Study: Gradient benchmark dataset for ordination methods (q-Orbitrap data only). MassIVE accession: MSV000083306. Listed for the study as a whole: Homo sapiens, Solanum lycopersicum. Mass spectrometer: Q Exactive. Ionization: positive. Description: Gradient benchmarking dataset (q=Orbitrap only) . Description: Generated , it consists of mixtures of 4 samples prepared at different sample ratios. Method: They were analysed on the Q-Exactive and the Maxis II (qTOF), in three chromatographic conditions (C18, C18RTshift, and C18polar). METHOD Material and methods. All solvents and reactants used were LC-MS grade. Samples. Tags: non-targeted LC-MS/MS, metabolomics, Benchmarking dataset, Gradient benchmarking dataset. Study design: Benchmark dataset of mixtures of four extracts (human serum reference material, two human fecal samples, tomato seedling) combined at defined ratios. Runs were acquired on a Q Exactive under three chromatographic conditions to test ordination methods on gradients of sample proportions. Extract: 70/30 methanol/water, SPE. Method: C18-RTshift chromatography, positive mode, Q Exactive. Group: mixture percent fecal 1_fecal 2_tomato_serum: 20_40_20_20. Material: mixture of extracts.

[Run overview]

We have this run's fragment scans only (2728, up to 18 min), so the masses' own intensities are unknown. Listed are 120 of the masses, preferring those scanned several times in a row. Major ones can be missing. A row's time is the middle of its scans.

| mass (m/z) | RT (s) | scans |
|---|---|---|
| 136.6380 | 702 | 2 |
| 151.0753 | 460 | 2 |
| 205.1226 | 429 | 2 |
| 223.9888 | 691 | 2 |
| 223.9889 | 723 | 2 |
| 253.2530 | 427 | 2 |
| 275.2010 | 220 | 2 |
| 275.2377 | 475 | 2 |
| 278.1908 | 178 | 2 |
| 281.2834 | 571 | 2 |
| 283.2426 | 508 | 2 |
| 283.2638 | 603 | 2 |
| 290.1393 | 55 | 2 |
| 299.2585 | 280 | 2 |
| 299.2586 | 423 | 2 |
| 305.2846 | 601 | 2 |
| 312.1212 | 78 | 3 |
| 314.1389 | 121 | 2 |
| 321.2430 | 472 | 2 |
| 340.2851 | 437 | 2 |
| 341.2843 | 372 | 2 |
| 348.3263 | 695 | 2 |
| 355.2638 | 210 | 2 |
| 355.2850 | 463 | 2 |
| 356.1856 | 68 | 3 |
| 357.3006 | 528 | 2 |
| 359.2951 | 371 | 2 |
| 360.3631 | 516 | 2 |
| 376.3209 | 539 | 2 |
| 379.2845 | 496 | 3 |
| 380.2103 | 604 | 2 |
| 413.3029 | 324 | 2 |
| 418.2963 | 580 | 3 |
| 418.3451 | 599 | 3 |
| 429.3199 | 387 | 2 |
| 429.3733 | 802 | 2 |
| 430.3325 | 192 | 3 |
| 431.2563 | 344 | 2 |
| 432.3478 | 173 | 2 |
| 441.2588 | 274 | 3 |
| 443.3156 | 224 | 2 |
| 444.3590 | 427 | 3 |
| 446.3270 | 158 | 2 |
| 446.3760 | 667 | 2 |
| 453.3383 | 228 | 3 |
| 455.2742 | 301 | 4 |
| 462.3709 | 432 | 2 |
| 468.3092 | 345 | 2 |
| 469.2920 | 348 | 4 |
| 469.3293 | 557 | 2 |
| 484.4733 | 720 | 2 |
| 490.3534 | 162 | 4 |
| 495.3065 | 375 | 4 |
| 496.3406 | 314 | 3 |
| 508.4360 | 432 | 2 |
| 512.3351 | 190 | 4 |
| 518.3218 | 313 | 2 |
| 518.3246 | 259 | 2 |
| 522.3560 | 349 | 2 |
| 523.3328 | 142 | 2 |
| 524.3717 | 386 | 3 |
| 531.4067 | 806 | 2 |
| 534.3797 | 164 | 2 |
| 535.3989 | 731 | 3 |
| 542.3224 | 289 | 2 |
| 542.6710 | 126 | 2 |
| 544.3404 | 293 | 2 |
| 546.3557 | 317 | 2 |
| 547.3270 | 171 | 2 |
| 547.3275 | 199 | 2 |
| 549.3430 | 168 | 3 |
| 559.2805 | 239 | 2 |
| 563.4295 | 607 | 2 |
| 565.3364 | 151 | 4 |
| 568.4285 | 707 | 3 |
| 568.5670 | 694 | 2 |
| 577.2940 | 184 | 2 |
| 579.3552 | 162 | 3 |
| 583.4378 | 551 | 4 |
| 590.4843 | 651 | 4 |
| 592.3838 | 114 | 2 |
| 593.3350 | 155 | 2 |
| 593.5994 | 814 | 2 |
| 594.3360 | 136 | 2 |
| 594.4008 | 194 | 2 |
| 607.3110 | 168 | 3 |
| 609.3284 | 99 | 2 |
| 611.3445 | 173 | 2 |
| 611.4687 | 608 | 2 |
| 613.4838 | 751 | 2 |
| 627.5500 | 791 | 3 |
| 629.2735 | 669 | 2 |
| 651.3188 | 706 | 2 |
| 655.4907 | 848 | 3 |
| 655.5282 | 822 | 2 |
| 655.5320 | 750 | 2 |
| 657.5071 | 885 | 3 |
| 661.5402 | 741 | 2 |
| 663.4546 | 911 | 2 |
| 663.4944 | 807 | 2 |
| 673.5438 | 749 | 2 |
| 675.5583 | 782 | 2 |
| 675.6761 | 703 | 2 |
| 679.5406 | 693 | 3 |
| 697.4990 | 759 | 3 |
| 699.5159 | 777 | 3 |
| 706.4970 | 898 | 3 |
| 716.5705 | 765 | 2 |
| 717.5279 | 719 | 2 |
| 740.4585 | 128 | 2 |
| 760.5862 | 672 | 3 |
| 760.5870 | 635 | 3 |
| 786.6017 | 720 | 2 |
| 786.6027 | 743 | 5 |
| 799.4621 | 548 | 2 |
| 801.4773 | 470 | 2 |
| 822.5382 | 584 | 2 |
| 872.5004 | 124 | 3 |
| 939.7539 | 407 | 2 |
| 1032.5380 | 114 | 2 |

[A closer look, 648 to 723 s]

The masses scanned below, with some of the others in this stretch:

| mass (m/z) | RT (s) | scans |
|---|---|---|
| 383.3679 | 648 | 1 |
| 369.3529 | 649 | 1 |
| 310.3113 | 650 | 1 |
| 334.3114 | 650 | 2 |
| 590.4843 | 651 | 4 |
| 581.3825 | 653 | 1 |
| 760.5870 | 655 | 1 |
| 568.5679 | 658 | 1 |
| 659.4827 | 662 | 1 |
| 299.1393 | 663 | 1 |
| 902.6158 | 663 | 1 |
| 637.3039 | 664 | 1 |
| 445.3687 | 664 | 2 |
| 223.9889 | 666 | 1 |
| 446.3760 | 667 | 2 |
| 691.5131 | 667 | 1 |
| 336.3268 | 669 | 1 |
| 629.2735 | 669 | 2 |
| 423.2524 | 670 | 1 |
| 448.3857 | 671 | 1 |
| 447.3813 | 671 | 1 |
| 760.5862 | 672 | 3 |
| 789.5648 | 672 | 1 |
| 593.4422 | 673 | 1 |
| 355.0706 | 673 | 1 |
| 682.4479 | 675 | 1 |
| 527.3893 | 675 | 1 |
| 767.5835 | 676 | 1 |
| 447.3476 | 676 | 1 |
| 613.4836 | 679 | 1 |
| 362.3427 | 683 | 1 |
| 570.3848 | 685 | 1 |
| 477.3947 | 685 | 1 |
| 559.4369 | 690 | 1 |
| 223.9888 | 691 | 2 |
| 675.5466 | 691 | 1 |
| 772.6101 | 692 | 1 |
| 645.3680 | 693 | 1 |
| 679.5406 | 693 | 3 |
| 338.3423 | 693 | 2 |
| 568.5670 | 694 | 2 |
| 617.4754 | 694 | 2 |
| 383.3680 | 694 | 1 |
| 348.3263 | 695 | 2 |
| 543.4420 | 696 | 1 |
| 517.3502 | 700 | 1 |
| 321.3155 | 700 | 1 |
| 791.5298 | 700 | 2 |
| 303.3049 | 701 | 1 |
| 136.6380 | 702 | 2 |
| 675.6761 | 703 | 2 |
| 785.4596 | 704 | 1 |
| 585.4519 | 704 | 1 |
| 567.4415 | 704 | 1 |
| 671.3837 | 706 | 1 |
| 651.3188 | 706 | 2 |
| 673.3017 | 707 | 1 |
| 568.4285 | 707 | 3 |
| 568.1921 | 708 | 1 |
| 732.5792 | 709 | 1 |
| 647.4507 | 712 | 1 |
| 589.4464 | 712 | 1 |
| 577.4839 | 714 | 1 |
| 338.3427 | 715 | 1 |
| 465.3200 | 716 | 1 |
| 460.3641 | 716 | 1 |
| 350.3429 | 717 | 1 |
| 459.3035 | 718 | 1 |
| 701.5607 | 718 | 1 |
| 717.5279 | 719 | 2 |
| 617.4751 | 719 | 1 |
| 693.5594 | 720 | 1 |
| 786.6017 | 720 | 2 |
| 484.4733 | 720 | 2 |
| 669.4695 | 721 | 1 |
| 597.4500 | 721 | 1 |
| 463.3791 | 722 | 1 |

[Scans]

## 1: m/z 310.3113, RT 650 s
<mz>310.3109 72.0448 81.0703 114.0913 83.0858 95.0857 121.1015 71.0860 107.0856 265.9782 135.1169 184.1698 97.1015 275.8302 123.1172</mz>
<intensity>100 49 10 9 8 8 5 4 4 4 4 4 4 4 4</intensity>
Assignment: A weak lead: FA 18:1 amide of dimethylamine, C20H39NO, [M+H]+.
Peak formulas, by exact mass:
71.0860 C5H11+
72.0448 C3H6NO+
81.0703 C6H9+
83.0858 C6H11+
95.0857 C7H11+
97.1015 C7H13+
107.0856 C8H11+
114.0913 C6H12NO+ loss of C14H28
123.1172 C9H15+ loss of C11H25NO
184.1698 C11H22NO+ loss of C9H18
310.3109 precursor

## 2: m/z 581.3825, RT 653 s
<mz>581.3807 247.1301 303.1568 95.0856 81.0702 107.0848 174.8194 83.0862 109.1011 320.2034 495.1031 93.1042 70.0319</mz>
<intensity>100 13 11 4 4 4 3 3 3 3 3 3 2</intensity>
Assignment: Best ion formula, uncertain: C34H54NaO6+.
Peak formulas, by exact mass:
81.0702 C6H9+
83.0862 C6H11+
95.0856 C7H11+
107.0848 C8H11+
109.1011 C8H13+
247.1301 C13H20NaO3+
303.1568 C16H24NaO4+
581.3807 precursor

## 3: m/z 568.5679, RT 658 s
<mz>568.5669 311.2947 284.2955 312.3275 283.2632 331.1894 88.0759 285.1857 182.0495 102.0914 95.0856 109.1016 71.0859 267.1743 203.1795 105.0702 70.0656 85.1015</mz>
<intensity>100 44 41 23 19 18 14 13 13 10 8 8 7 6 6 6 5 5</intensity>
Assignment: Best ion formula, uncertain: C36H74NO3+. Likely class: Fatty Acyls.
Peak formulas, by exact mass:
70.0656 C4H8N+
71.0859 C5H11+
85.1015 C6H13+
88.0759 C4H10NO+
95.0856 C7H11+
102.0914 C5H12NO+
105.0702 C8H9+
109.1016 C8H13+
203.1795 C15H23+
283.2632 C18H35O2+
284.2955 C18H38NO+
311.2947 C20H39O2+
312.3275 C20H42NO+
568.5669 precursor

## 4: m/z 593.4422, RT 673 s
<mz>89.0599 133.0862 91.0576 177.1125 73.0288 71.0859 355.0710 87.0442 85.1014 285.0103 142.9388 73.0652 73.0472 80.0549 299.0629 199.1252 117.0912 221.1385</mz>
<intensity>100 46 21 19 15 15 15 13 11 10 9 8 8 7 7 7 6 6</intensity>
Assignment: Candidate ion formulas, none certain: C35H61O7+, score 0.57. The first would be C35H60O7 as [M+H]+. Under C35H61O7+: fragments: 117.0912 C6H13O2+, 87.0442 C4H7O2+, 85.1014 C6H13+, 73.0652 C4H9O+, 73.0288 C3H5O2+, 71.0859 C5H11+.

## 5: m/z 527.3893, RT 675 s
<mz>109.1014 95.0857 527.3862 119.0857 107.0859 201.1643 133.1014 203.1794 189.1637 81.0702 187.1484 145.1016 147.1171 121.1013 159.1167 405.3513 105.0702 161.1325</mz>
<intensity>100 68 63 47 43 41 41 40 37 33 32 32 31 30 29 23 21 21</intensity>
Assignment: Candidate ion formulas, none certain: C37H51O2+, score 0.77; C29H55N2O4S+, score 0.23. Under C37H51O2+: fragments: 405.3513 C30H45+, 203.1794 C15H23+, 201.1643 C15H21+, 189.1637 C14H21+, 187.1484 C14H19+, 161.1325 C12H17+, 159.1167 C12H15+, 147.1171 C11H15+, 145.1016 C11H13+, 119.0857 C9H11+, 109.1014 C8H13+, 107.0859 C8H11+, 105.0702 C8H9+, 95.0857 C7H11+, 81.0702 C6H9+.

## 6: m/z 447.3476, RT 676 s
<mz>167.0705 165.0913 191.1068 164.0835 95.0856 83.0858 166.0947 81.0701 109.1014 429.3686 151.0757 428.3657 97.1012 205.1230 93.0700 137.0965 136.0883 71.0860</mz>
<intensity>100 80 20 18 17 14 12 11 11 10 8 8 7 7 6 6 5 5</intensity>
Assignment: Best ion formula, uncertain: C28H47O4+.
Peak formulas, by exact mass:
71.0860 C5H11+
81.0701 C6H9+
83.0858 C6H11+
93.0700 C7H9+
95.0856 C7H11+
97.1012 C7H13+
109.1014 C8H13+
137.0965 C9H13O+
151.0757 C9H11O2+
164.0835 C10H12O2+•
165.0913 C10H13O2+
167.0705 C9H11O3+
191.1068 C12H15O2+
205.1230 C13H17O2+

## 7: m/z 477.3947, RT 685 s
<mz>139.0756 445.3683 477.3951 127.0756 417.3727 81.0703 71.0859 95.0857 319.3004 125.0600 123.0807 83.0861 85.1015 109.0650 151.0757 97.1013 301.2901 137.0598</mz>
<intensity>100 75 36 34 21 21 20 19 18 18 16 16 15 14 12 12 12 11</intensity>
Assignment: Ion formula C30H53O4+; adduct and structure open.
Peak formulas, by exact mass:
71.0859 C5H11+
81.0703 C6H9+
83.0861 C6H11+
85.1015 C6H13+
95.0857 C7H11+
97.1013 C7H13+
109.0650 C7H9O+
123.0807 C8H11O+
125.0600 C7H9O2+
127.0756 C7H11O2+
137.0598 C8H9O2+
139.0756 C8H11O2+
151.0757 C9H11O2+
301.2901 C22H37+ loss of C8H16O4
319.3004 C22H39O+ loss of C8H14O3
417.3727 C28H49O2+ loss of C2H4O2
445.3683 C29H49O3+ loss of CH4O
477.3951 precursor

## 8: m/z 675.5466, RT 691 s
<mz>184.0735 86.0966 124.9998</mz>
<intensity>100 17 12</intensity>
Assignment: Level 3: SM 32:1;O2 | C37H75N2O6P | [M+H]+.
Peak formulas, by exact mass:
86.0966 C5H12N+
124.9998 C2H6O4P+
184.0735 C5H15NO4P+

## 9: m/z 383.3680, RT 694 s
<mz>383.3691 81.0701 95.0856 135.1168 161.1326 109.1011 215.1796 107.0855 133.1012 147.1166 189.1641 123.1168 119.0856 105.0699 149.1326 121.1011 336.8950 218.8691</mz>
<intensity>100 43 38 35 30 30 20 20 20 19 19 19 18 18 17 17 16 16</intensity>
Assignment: Ion formula C28H47+; adduct and structure open. Likely class: Steroids and steroid derivatives.
Peak formulas, by exact mass:
81.0701 C6H9+
95.0856 C7H11+
105.0699 C8H9+
107.0855 C8H11+
109.1011 C8H13+
119.0856 C9H11+
123.1168 C9H15+
147.1166 C11H15+
149.1326 C11H17+
161.1326 C12H17+
189.1641 C14H21+ loss of C14H26
215.1796 C16H23+ loss of C12H24
383.3691 precursor
Possible structures (probability):
0.26 Campesterol, CC(C)C(C)CCC(C)C1CCC2C3CC=C4CC(O)CCC4(C)C3CCC12C as [M+H-H2O]+
0.04 6alpha-hydroxycampestanol, CC(C)C(C)CCC(C)C1CCC2C3CC(O)C4CC(O)CCC4(C)C3CCC12C as [M+H-2H2O]+
0.70 not listed

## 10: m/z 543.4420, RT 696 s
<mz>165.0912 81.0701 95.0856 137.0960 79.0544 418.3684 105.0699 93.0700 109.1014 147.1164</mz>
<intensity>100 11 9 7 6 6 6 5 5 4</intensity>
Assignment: Best ion formula, uncertain: C35H59O4+.
Peak formulas, by exact mass:
79.0544 C6H7+
81.0701 C6H9+
93.0700 C7H9+
95.0856 C7H11+
105.0699 C8H9+
109.1014 C8H13+
137.0960 C9H13O+
147.1164 C11H15+
165.0912 C10H13O2+

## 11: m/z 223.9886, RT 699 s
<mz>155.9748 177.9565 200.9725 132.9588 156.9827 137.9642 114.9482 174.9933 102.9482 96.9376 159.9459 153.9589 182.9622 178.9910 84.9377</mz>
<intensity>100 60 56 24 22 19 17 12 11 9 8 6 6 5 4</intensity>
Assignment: Reads as inorganic or metal-containing ion.

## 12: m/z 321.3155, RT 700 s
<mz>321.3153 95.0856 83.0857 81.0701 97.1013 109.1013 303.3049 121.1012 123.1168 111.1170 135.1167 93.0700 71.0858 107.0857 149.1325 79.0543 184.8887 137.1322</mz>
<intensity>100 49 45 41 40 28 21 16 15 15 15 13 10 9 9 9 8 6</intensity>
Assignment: Ion formula C22H41O+; adduct and structure open. Likely class: Fatty Acyls.
Peak formulas, by exact mass:
71.0858 C5H11+
79.0543 C6H7+
81.0701 C6H9+
83.0857 C6H11+
93.0700 C7H9+
95.0856 C7H11+
97.1013 C7H13+
107.0857 C8H11+
109.1013 C8H13+
111.1170 C8H15+
123.1168 C9H15+ loss of C13H26O
137.1322 C10H17+ loss of C12H24O
149.1325 C11H17+ loss of C11H24O
303.3049 C22H39+ loss of H2O
321.3153 precursor

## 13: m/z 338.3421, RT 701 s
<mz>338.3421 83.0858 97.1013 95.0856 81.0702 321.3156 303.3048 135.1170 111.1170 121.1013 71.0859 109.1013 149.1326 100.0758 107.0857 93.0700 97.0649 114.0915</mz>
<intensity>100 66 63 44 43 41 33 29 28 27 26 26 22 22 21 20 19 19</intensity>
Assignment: Ion formula C22H44NO+; adduct and structure open. May be an in-source fragment.
Peak formulas, by exact mass:
71.0859 C5H11+
81.0702 C6H9+
83.0858 C6H11+
93.0700 C7H9+
95.0856 C7H11+
97.0649 C6H9O+
97.1013 C7H13+
100.0758 C5H10NO+
107.0857 C8H11+
109.1013 C8H13+
111.1170 C8H15+
114.0915 C6H12NO+
149.1326 C11H17+
303.3048 C22H39+ loss of H2O + NH3
321.3156 C22H41O+ loss of NH3
338.3421 precursor

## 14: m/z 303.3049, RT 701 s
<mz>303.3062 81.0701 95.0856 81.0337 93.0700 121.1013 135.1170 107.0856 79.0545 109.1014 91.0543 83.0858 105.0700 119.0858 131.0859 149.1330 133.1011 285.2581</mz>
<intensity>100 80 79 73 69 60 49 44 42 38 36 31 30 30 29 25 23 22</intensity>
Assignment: Ion formula C22H39+; adduct and structure open. May be an in-source fragment.
Peak formulas, by exact mass:
79.0545 C6H7+
81.0701 C6H9+
83.0858 C6H11+
91.0543 C7H7+
93.0700 C7H9+
95.0856 C7H11+
105.0700 C8H9+ loss of C14H30
107.0856 C8H11+ loss of C14H28
109.1014 C8H13+ loss of C14H26
119.0858 C9H11+ loss of C13H28
149.1330 C11H17+ loss of C11H22
303.3062 precursor

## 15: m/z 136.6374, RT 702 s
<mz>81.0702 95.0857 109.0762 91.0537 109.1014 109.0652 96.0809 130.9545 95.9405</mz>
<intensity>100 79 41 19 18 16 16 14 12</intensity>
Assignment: Not annotated.

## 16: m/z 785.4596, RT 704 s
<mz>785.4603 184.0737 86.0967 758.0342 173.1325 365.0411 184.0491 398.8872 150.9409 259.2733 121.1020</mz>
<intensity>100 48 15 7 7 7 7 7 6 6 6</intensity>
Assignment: Small ions: 173.1325 C13H17+, 86.0967 C5H12N+.

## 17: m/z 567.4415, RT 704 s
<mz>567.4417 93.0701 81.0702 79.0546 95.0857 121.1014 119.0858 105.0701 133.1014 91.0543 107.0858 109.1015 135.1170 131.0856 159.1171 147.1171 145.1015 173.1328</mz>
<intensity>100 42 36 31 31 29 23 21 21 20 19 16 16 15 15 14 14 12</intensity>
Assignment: Ion formula C37H59O4+; adduct and structure open.
Peak formulas, by exact mass:
79.0546 C6H7+
81.0702 C6H9+
91.0543 C7H7+
93.0701 C7H9+
95.0857 C7H11+
105.0701 C8H9+
107.0858 C8H11+
109.1015 C8H13+
119.0858 C9H11+
131.0856 C10H11+
145.1015 C11H13+
147.1171 C11H15+
159.1171 C12H15+
173.1328 C13H17+
567.4417 precursor

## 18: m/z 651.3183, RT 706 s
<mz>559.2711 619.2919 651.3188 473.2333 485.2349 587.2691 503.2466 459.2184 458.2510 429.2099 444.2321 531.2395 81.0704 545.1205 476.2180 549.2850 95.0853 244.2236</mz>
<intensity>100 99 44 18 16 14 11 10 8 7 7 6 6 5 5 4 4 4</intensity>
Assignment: Ion C38H43N4O6+, likely [M+H]+ of C38H42N4O6; structure open.
Peak formulas, by exact mass:
81.0704 C6H9+
95.0853 C7H11+
444.2321 C32H30NO+
476.2180 C27H30N3O5+ loss of C11H13NO
485.2349 C32H29N4O+ loss of C6H14O5
531.2395 C33H31N4O3+ loss of C5H12O3
549.2850 C34H37N4O3+ loss of C4H6O3
559.2711 C35H35N4O3+ loss of C3H8O3
619.2919 C37H39N4O5+ loss of CH4O
651.3188 precursor

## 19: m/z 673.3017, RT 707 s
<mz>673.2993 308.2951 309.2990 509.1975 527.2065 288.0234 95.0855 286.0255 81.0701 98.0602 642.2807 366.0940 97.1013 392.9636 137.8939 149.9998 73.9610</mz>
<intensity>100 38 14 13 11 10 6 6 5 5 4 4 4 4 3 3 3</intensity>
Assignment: Appears at about the same time as scan 18, and the two masses fit one molecule, C38H42N4O6, as [M+H]+ there and [M+Na]+ here. That would make the ion C38H42N4NaO6+.
Peak formulas, by exact mass:
81.0701 C6H9+
95.0855 C7H11+
97.1013 C7H13+
98.0602 C5H8NO+
288.0234 C10H7N3NaO6+
527.2065 C31H28N4NaO3+ loss of C7H14O3
642.2807 C37H39N4NaO5+•
673.2993 precursor

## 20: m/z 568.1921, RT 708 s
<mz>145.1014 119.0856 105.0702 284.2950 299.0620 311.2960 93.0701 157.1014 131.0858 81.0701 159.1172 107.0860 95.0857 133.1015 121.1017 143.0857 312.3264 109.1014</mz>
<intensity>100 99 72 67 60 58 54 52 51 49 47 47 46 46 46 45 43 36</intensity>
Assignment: Reads as siloxane background ion. This scan alone may not settle the call.

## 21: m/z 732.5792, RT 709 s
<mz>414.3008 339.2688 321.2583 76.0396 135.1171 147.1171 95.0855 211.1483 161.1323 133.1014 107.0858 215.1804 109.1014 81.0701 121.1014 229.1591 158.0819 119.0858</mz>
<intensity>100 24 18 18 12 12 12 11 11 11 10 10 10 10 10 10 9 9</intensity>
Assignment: Ion C44H78NO7+, likely [M+H]+ of C44H77NO7; structure open.
Peak formulas, by exact mass:
76.0396 C2H6NO2+
81.0701 C6H9+
95.0855 C7H11+
107.0858 C8H11+
109.1014 C8H13+
119.0858 C9H11+
147.1171 C11H15+
158.0819 C7H12NO3+
161.1323 C12H17+
211.1483 C16H19+
215.1804 C16H23+
229.1591 C16H21O+
321.2583 C24H33+
339.2688 C24H35O+
414.3008 C26H40NO3+
Possible structures for C44H77NO7 [M+H]+ (probability):
0.22 CCCCCCC(O)CCCCCCCCCCC(=O)OC1CCC2(C)C(CCC3C2CC(O)C2(C)C(C(C)CCC(=O)NCC(=O)O)CCC32)C1 (in silico)
0.78 not listed

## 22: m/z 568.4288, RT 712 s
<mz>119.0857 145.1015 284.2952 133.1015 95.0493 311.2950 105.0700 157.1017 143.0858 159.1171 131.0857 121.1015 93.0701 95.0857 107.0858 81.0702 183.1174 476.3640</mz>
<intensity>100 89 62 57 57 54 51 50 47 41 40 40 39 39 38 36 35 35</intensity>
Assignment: Small ions: 159.1171 C12H15+, 157.1017 C12H13+, 145.1015 C11H13+, 143.0858 C11H11+, 131.0857 C10H11+, 119.0857 C9H11+, 107.0858 C8H11+, 105.0700 C8H9+, 95.0857 C7H11+, 95.0493 C6H7O+, 93.0701 C7H9+, 81.0702 C6H9+. Candidate ion formulas, none certain: C36H59NO2P+, score 0.27.

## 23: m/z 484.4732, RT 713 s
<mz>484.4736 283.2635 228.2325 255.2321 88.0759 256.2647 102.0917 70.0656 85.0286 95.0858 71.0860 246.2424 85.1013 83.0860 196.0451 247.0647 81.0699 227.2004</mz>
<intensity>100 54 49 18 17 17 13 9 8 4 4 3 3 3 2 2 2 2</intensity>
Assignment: Best ion formula, uncertain: C30H62NO3+.
Peak formulas, by exact mass:
70.0656 C4H8N+
71.0860 C5H11+
81.0699 C6H9+
83.0860 C6H11+
85.0286 C4H5O2+
85.1013 C6H13+
88.0759 C4H10NO+
95.0858 C7H11+
102.0917 C5H12NO+
227.2004 C14H27O2+
228.2325 C14H30NO+
246.2424 C14H32NO2+
255.2321 C16H31O2+
256.2647 C16H34NO+
283.2635 C18H35O2+
484.4736 precursor

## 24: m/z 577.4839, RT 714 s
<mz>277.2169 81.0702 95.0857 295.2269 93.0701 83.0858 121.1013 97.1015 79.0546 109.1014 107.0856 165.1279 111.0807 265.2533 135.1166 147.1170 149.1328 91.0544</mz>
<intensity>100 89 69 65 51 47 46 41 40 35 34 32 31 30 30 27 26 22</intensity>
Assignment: Best ion formula, uncertain: C36H65O5+.
Peak formulas, by exact mass:
79.0546 C6H7+
81.0702 C6H9+
83.0858 C6H11+
91.0544 C7H7+
93.0701 C7H9+
95.0857 C7H11+
97.1015 C7H13+
107.0856 C8H11+
109.1014 C8H13+
111.0807 C7H11O+
147.1170 C11H15+
149.1328 C11H17+
165.1279 C11H17O+
265.2533 C18H33O+
277.2169 C18H29O2+
295.2269 C18H31O3+

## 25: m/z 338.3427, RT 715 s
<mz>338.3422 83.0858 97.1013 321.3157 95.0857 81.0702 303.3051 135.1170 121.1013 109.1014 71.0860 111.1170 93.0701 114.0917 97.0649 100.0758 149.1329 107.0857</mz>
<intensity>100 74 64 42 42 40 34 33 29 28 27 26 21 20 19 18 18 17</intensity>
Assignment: Ion C22H44NO+, likely [M+H]+ of C22H43NO; structure open.
Peak formulas, by exact mass:
71.0860 C5H11+
81.0702 C6H9+
83.0858 C6H11+
93.0701 C7H9+
95.0857 C7H11+
97.0649 C6H9O+
97.1013 C7H13+
100.0758 C5H10NO+
107.0857 C8H11+
109.1014 C8H13+
111.1170 C8H15+
114.0917 C6H12NO+
149.1329 C11H17+
303.3051 C22H39+ loss of H2O + NH3
321.3157 C22H41O+ loss of NH3
338.3422 precursor

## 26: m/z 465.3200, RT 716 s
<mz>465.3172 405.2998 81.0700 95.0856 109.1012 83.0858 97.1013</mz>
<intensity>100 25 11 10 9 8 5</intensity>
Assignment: Ion C25H46NaO6+, likely [M+Na]+ of C25H46O6; structure open.
Peak formulas, by exact mass:
81.0700 C6H9+
83.0858 C6H11+
95.0856 C7H11+
97.1013 C7H13+
109.1012 C8H13+
405.2998 C25H41O4+
465.3172 precursor
Possible structures for C25H46O6 [M+Na]+ (probability):
0.09 CCCCCCCCCCCCCCCCC(OC(C)=O)C(COC(C)=O)OC(C)=O (in silico)
0.91 not listed

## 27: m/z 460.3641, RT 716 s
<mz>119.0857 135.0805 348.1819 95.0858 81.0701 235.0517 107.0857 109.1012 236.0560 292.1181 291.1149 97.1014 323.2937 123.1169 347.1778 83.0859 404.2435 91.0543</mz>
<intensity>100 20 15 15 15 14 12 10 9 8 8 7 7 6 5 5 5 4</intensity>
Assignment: Elutes with scan 26, and the two masses fit one molecule, C25H46O6, as [M+Na]+ there and [M+NH4]+ here. So this ion is probably C25H50NO6+.
Peak formulas, by exact mass:
81.0701 C6H9+
83.0859 C6H11+
91.0543 C7H7+
95.0858 C7H11+
97.1014 C7H13+
107.0857 C8H11+
109.1012 C8H13+
119.0857 C9H11+
123.1169 C9H15+
135.0805 C9H11O+
323.2937 C21H39O2+ loss of C4H11NO4

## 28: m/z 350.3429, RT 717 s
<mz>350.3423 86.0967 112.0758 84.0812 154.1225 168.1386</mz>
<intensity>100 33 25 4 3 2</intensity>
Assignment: A weak lead: FA 18:1 amide of piperidine, C23H43NO, [M+H]+.
Peak formulas, by exact mass:
84.0812 C5H10N+
86.0967 C5H12N+
112.0758 C6H10NO+
154.1225 C9H16NO+ loss of C14H28
168.1386 C10H18NO+ loss of C13H26
350.3423 precursor

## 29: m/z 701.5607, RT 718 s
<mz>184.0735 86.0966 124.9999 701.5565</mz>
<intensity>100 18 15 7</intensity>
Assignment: [M+H]+ of SM 34:2;O2, C39H77N2O6P (rule-based lipid annotation).
Peak formulas, by exact mass:
86.0966 C5H12N+
124.9999 C2H6O4P+
184.0735 C5H15NO4P+
701.5565 precursor

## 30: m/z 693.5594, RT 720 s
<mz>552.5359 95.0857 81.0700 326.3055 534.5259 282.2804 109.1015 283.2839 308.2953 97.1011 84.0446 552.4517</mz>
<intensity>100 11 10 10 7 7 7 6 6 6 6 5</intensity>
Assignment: Ion C37H78N2O7P+, likely [M+H]+ of C37H77N2O7P; structure open.
Peak formulas, by exact mass:
81.0700 C6H9+
84.0446 C4H6NO+
95.0857 C7H11+
97.1011 C7H13+
109.1015 C8H13+
282.2804 C18H36NO+
308.2953 C20H38NO+
326.3055 C20H40NO2+
534.5259 C35H68NO2+
552.5359 C35H70NO3+ loss of C2H8NO4P

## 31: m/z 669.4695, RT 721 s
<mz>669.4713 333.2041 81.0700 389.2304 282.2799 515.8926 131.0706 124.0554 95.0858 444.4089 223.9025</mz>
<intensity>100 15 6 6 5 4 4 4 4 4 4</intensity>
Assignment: Small ions: 131.0706 C6H11O3+, 95.0858 C7H11+, 81.0700 C6H9+.

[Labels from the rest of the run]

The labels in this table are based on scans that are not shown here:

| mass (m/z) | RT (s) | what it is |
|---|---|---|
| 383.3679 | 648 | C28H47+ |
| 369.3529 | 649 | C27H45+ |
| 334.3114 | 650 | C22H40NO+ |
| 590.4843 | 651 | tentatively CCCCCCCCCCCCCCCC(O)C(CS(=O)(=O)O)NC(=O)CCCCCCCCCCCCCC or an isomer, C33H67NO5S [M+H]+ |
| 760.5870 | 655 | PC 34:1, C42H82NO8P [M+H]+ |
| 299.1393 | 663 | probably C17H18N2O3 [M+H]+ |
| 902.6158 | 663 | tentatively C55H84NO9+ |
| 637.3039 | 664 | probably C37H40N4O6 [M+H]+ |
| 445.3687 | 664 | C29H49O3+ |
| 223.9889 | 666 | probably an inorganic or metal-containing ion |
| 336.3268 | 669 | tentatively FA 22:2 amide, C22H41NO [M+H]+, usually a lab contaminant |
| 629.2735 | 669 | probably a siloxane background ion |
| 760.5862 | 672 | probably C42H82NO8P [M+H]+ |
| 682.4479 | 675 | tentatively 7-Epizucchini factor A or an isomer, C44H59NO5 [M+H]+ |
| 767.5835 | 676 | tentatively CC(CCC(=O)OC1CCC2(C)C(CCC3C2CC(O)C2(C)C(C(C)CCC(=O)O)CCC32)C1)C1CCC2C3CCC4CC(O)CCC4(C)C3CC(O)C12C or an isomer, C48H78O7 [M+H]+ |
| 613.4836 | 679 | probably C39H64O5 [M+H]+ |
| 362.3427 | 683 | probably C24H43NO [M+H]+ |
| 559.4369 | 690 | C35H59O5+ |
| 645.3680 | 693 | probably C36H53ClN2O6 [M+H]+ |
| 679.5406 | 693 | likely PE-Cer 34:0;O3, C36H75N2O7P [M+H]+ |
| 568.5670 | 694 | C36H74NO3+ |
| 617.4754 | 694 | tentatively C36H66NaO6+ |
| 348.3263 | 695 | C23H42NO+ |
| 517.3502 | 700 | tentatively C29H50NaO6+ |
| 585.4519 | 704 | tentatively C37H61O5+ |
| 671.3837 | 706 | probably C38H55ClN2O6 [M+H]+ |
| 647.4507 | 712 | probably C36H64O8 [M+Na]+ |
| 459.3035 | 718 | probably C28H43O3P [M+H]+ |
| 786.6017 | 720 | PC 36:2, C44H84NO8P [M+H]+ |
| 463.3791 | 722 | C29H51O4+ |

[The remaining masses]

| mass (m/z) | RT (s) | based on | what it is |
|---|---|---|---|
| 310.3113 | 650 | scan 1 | tentatively FA 18:1 amide of dimethylamine, C20H39NO [M+H]+, usually a lab contaminant |
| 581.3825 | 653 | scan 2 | tentatively C34H54NaO6+ |
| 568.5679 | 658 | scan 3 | tentatively C36H74NO3+ |
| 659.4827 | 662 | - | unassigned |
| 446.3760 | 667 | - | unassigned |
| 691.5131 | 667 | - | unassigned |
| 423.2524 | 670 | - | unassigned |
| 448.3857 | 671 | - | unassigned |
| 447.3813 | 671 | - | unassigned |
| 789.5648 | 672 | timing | probably [M+Na]+ of the molecule that gives 767.5835 (C48H78O7) |
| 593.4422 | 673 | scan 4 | unassigned |
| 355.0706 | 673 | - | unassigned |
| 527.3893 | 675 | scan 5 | unassigned |
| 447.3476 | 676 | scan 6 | tentatively C28H47O4+ |
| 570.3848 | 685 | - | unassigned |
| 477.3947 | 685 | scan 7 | C30H53O4+ |
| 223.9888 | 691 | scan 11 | probably an inorganic or metal-containing ion |
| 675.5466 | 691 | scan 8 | SM 32:1;O2, C37H75N2O6P [M+H]+ |
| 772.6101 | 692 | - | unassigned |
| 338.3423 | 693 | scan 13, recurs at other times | C22H44NO+ (perhaps background, or a peak's tail) |
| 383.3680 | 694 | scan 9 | C28H47+ |
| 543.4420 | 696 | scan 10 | tentatively C35H59O4+ |
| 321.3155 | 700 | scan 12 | C22H41O+ |
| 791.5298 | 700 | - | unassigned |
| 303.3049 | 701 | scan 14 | probably C22H39+ |
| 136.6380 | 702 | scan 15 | unassigned |
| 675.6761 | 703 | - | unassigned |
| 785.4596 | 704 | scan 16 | unassigned |
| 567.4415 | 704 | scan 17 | C37H59O4+ |
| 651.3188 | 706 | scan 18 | probably C38H42N4O6 [M+H]+ |
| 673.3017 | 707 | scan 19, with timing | probably [M+Na]+ of the molecule that gives 651.3188 (C38H42N4O6) |
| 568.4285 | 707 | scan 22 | unassigned |
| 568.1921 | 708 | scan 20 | probably a siloxane background ion |
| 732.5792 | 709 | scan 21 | probably C44H77NO7 [M+H]+ |
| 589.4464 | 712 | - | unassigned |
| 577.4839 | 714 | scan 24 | tentatively C36H65O5+ |
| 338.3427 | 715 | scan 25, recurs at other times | probably C22H43NO [M+H]+ (perhaps background, or a peak's tail) |
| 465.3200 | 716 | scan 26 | probably C25H46O6 [M+Na]+ |
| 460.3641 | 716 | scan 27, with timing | probably [M+NH4]+ of the molecule that gives 465.3200 (C25H46O6) |
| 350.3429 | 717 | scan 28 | tentatively FA 18:1 amide of piperidine, C23H43NO [M+H]+ |
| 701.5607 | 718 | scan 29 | SM 34:2;O2, C39H77N2O6P [M+H]+ |
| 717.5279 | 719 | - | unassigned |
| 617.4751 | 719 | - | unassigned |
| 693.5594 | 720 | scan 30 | probably C37H77N2O7P [M+H]+ |
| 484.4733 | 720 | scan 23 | tentatively C30H62NO3+ |
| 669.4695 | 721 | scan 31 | unassigned |
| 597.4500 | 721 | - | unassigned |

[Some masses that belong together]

- At 676 s, 2 masses probably come from one molecule, tentatively CC(CCC(=O)OC1CCC2(C)C(CCC3C2CC(O)C2(C)C(C(C)CCC(=O)O)CCC32)C1)C1CCC2C3CCC4CC(O)CCC4(C)C3CC(O)C12C or an isomer (C48H78O7): 767.5835 [M+H]+ and 789.5648 [M+Na]+.
- At 706 s, 2 masses probably come from one molecule, C38H42N4O6: 651.3188 [M+H]+ and 673.3017 [M+Na]+.
- At 716 s, 2 masses probably come from one molecule, C25H46O6: 465.3200 [M+Na]+ and 460.3641 [M+NH4]+.